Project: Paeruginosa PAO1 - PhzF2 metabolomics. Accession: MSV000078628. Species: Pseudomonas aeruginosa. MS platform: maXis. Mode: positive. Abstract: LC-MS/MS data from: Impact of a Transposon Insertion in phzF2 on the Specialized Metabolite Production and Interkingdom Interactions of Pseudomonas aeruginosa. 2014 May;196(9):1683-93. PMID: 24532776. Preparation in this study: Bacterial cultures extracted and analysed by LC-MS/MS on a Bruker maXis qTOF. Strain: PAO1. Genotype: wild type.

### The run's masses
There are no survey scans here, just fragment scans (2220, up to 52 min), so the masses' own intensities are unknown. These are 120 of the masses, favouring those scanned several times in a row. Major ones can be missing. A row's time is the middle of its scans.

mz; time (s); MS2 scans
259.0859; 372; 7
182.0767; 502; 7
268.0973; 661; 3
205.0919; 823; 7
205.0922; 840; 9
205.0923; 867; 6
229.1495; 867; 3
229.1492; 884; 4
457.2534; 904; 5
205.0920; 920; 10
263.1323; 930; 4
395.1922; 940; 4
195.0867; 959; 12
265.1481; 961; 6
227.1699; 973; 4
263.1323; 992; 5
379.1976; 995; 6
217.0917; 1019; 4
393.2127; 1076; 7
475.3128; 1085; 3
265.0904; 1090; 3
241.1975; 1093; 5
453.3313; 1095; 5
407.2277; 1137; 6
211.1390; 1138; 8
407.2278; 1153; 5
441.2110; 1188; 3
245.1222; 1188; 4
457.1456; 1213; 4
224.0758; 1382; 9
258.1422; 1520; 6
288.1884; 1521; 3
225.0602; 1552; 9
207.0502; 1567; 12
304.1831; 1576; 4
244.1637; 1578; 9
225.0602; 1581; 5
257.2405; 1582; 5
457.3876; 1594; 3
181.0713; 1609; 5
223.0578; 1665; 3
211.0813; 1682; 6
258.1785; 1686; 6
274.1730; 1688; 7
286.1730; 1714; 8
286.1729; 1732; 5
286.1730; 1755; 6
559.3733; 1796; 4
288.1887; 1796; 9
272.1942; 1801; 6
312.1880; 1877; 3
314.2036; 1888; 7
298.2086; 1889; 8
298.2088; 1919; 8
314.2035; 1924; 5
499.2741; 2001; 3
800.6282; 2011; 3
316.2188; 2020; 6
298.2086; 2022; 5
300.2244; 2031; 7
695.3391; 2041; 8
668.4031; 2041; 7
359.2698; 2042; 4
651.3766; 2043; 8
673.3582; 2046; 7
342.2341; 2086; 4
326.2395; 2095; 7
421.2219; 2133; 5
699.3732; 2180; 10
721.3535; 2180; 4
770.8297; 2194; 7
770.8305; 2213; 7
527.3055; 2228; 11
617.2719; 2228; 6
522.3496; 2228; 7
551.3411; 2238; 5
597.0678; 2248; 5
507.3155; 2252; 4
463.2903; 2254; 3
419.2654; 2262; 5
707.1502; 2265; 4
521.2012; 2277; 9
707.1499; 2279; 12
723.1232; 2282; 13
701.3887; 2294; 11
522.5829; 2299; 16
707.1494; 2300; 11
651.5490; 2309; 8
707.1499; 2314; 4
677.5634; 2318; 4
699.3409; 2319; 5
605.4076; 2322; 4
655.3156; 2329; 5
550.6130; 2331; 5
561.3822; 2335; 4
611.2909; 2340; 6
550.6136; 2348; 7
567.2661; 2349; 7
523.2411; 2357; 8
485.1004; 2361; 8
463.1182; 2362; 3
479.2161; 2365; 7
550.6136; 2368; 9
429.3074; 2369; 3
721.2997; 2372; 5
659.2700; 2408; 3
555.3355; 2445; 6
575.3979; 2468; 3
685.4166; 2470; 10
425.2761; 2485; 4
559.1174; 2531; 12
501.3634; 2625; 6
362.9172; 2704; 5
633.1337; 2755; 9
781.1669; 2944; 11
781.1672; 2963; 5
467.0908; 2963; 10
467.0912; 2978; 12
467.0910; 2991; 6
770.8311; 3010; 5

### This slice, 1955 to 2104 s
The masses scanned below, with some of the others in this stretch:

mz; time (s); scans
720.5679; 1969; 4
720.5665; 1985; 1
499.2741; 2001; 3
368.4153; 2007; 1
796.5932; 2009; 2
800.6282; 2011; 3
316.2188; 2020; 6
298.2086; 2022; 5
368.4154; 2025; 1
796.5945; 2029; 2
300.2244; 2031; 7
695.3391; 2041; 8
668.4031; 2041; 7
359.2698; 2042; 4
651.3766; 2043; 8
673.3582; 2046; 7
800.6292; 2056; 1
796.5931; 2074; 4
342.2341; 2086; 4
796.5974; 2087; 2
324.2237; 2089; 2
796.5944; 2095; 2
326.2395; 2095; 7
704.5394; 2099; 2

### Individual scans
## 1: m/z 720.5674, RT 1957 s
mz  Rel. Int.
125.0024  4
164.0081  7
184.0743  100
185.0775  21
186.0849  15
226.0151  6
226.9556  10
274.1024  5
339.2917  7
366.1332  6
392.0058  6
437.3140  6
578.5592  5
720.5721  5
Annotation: Lipid PC 31:0 (C39H78NO8P, [M+H]+); chains and positions are not fixed.
Peak formulas, by exact mass: 339.2917: C21H39O3+

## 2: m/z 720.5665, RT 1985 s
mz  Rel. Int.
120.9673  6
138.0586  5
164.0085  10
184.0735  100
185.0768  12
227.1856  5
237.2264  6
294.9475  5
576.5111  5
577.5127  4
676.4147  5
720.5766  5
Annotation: Lipid PC 31:0 (C39H78NO8P, [M+H]+); chains and positions are not fixed.
Peak formulas, by exact mass: 120.9673: C2H2O4P+; 184.0735: C5H15NO4P+; 576.5111: C33H71NO4P+

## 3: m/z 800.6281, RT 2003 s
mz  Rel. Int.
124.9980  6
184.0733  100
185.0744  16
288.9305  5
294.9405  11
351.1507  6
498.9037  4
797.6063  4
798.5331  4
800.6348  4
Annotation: Ion C45H87NO8P+, likely [M+H]+ of C45H86NO8P; structure open. Likely class: Glycerophospholipids.
Peak formulas, by exact mass: 184.0733: C5H15NO4P+

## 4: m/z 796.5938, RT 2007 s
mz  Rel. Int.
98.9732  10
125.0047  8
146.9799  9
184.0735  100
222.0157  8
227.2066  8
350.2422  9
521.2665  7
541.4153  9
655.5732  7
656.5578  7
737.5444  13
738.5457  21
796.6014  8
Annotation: Tentative composition C45H83NO8P+. Likely class: Glycerophospholipids.
Peak formulas, by exact mass: 184.0735: C5H15NO4P+; 222.0157: C6H9NO6P+; 350.2422: C17H37NO4P+; 737.5444: C43H78O7P+; 738.5457: C42H77NO7P+

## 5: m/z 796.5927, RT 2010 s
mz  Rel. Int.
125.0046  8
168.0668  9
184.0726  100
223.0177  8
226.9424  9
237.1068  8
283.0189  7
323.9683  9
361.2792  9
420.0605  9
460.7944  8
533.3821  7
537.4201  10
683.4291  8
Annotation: Tentative composition C45H83NO8P+.
Peak formulas, by exact mass: 168.0668: C8H10NO3+; 184.0726: C5H15NO4P+

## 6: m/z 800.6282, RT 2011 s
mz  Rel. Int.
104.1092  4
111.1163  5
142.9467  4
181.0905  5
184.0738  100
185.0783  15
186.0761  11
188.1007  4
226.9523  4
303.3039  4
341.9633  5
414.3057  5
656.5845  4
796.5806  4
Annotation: Ion C45H87NO8P+, likely [M+H]+ of C45H86NO8P; structure open. Likely class: Glycerophospholipids.
Peak formulas, by exact mass: 111.1163: C8H15+; 184.0738: C5H15NO4P+

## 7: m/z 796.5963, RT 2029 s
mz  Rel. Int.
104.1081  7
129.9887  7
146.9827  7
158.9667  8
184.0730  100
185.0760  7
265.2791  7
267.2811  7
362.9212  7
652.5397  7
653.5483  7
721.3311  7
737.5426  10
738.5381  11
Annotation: Tentative composition C45H83NO8P+.
Peak formulas, by exact mass: 104.1081: C5H14NO+; 146.9827: C4H4O4P+; 184.0730: C5H15NO4P+; 652.5397: C39H75NO4P+; 737.5426: C43H78O7P+; 738.5381: C42H77NO7P+

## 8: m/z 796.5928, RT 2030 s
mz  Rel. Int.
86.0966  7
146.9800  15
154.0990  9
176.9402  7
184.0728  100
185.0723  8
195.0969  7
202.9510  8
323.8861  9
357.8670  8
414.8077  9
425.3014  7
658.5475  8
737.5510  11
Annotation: The ion is C45H83NO8P+. Likely class: Glycerophospholipids.
Peak formulas, by exact mass: 86.0966: C5H12N+; 184.0728: C5H15NO4P+; 737.5510: C43H78O7P+

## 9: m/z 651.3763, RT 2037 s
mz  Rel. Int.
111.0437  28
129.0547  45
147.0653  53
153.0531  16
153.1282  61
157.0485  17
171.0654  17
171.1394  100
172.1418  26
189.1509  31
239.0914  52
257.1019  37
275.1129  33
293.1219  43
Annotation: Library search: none. Formula: undetermined. By mass alone: 171.1394 C10H19O2+.

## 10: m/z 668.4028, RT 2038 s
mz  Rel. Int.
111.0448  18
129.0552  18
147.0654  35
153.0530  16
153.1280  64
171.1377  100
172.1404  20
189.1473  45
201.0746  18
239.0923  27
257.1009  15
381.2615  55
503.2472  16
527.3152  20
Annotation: Tentative composition C31H54N7O9+. The call may need more than this one scan.
Peak formulas, by exact mass: 111.0448: C6H7O2+; 129.0552: C6H9O3+; 153.1280: C10H17O+; 171.1377: C10H19O2+; 503.2472: C20H35N6O9+

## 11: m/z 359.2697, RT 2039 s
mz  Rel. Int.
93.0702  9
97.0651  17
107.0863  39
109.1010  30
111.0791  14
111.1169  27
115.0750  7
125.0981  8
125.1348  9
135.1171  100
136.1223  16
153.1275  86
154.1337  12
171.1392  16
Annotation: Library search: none. Formula candidates: C22H35N2O2+, score 0.20. By mass alone: 135.1171 C10H15+, 111.1169 C8H15+, 107.0863 C8H11+, 93.0702 C7H9+.

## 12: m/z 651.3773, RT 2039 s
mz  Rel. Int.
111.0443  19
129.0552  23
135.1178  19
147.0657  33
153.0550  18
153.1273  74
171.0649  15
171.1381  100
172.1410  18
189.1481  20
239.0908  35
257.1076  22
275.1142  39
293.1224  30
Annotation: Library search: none. Formula: undetermined. By mass alone: 135.1178 C10H15+.

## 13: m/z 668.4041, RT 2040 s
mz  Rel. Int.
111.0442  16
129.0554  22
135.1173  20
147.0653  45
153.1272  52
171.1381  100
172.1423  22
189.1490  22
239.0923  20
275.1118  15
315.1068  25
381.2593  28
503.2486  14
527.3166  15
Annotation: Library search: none. Formula: undetermined. By mass alone: 135.1173 C10H15+.

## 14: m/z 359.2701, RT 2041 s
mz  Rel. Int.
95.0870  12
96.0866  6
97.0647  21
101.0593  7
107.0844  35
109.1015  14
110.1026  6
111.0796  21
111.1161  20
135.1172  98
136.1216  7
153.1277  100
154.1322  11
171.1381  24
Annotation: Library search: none. Formula candidates: C22H35N2O2+, score 0.32. By mass alone: 135.1172 C10H15+, 111.1161 C8H15+, 109.1015 C8H13+, 95.0870 C7H11+.

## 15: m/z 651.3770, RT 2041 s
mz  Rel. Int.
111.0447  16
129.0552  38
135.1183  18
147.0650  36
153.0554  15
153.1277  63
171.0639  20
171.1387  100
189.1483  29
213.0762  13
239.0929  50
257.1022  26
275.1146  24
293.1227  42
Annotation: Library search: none. Formula candidates: C35H55O11+, score 0.24. By mass alone: 135.1183 C10H15+.

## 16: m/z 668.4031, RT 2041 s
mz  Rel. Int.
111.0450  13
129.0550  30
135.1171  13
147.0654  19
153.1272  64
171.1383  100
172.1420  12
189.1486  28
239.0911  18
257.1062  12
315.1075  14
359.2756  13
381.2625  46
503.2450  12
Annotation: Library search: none. Formula candidates: C35H58NO11+, score 0.19. By mass alone: 135.1171 C10H15+.

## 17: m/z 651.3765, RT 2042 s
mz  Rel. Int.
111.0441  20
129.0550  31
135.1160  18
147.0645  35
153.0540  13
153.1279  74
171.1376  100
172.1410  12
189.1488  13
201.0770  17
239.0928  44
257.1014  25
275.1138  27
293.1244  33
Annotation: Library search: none. Formula candidates: C35H55O11+, score 0.37.

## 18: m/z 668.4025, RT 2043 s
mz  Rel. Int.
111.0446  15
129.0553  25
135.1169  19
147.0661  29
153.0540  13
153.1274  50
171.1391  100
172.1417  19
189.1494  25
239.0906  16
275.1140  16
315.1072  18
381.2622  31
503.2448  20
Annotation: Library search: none. Formula candidates: C35H58NO11+, score 0.17.

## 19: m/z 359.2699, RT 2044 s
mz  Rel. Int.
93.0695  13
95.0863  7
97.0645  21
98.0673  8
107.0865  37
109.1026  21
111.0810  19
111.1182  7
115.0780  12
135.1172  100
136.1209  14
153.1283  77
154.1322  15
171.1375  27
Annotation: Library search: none. Formula candidates: C22H35N2O2+, score 0.24. By mass alone: 135.1172 C10H15+, 111.1182 C8H15+, 109.1026 C8H13+, 107.0865 C8H11+, 95.0863 C7H11+.

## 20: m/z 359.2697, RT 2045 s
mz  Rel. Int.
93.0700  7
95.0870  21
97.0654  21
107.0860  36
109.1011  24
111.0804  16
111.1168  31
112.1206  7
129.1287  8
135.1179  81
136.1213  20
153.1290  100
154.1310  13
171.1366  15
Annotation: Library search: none. Formula candidates: C22H35N2O2+, score 0.22. By mass alone: 153.1290 C10H17O+, 135.1179 C10H15+, 129.1287 C8H17O+, 111.1168 C8H15+, 107.0860 C8H11+, 95.0870 C7H11+.

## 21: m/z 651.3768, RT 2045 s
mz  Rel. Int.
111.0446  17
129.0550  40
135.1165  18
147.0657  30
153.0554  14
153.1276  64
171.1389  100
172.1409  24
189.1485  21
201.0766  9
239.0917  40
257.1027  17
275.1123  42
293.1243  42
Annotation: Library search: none. Formula candidates: C35H55O11+, score 0.21.

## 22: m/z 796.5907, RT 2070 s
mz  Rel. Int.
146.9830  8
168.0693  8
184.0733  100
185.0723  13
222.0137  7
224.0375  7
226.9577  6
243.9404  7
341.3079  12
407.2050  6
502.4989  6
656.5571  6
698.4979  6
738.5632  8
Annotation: Ion C45H83NO8P+, likely [M+H]+ of C45H82NO8P; structure open. Likely class: Glycerophospholipids.
Peak formulas, by exact mass: 146.9830: C4H4O4P+; 184.0733: C5H15NO4P+; 502.4989: C34H64NO+; 698.4979: C42H69NO5P+

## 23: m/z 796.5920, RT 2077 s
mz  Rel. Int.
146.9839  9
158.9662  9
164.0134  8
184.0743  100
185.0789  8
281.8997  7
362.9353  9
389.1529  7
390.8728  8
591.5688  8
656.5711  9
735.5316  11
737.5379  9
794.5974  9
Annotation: Tentative composition C45H83NO8P+.
Peak formulas, by exact mass: 146.9839: C4H4O4P+; 656.5711: C39H79NO4P+; 735.5316: C43H76O7P+

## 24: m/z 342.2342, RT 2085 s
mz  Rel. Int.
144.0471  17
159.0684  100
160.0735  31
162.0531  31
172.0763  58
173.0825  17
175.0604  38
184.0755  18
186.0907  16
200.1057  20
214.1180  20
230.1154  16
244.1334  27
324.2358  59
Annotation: Likely calcium adduct ion: CaC17H36NO3+.

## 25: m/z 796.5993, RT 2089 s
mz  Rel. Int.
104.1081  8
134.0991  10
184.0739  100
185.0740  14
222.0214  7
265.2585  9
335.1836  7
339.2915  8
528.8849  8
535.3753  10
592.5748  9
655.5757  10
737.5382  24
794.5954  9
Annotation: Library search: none. Formula: undetermined. Neutral losses: C2H8NO4P to 655.5757. By mass alone: 104.1081 C5H14NO+.

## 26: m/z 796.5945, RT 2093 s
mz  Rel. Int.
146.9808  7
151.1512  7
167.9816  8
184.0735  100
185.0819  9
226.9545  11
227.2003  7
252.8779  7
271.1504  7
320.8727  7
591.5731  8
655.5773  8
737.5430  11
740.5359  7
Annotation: Tentative composition C45H83NO8P+. Likely class: Glycerophospholipids.
Peak formulas, by exact mass: 184.0735: C5H15NO4P+; 185.0819: C9H13O4+; 227.2003: C14H27O2+; 271.1504: C21H19+; 591.5731: C39H75O3+; 655.5773: C40H80O4P+; 737.5430: C43H78O7P+

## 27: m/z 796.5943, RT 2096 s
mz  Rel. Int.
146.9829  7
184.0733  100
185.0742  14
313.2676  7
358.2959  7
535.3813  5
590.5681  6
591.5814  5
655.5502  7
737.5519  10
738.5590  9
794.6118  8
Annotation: Ion C45H83NO8P+, likely [M+H]+ of C45H82NO8P; structure open. Likely class: Glycerophospholipids.
Peak formulas, by exact mass: 146.9829: C4H4O4P+; 184.0733: C5H15NO4P+; 358.2959: C20H40NO4+; 535.3813: C28H56O7P+; 591.5814: C43H75+; 737.5519: C43H78O7P+

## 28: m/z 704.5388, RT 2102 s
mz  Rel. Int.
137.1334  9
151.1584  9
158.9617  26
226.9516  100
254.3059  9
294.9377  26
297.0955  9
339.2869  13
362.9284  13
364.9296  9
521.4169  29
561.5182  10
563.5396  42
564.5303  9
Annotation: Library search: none. Formula: undetermined. By mass alone: 137.1334 C10H17+.

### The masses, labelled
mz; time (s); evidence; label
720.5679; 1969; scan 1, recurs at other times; PC 31:0, C39H78NO8P [M+H]+ (perhaps background, or a peak's tail)
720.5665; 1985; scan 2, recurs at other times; PC 31:0, C39H78NO8P [M+H]+ (perhaps background, or a peak's tail)
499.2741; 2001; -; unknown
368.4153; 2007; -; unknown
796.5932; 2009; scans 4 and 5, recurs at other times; tentatively C45H83NO8P+ (perhaps background, or a peak's tail)
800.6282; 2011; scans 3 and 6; probably C45H86NO8P [M+H]+
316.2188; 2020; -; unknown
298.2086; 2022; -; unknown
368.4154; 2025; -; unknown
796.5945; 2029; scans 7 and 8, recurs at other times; tentatively C45H83NO8P+ (perhaps background, or a peak's tail)
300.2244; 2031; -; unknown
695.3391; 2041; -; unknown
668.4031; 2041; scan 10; tentatively C31H54N7O9+
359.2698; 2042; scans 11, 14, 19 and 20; unknown
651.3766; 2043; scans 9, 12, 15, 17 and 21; unknown
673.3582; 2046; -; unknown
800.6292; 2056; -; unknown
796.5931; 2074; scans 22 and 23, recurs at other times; probably C45H82NO8P [M+H]+ (perhaps background, or a peak's tail)
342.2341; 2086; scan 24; probably a calcium adduct ion
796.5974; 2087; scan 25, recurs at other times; unknown (perhaps background, or a peak's tail)
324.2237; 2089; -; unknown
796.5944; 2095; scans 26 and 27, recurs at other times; probably C45H82NO8P [M+H]+ (perhaps background, or a peak's tail)
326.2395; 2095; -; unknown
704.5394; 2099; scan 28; unknown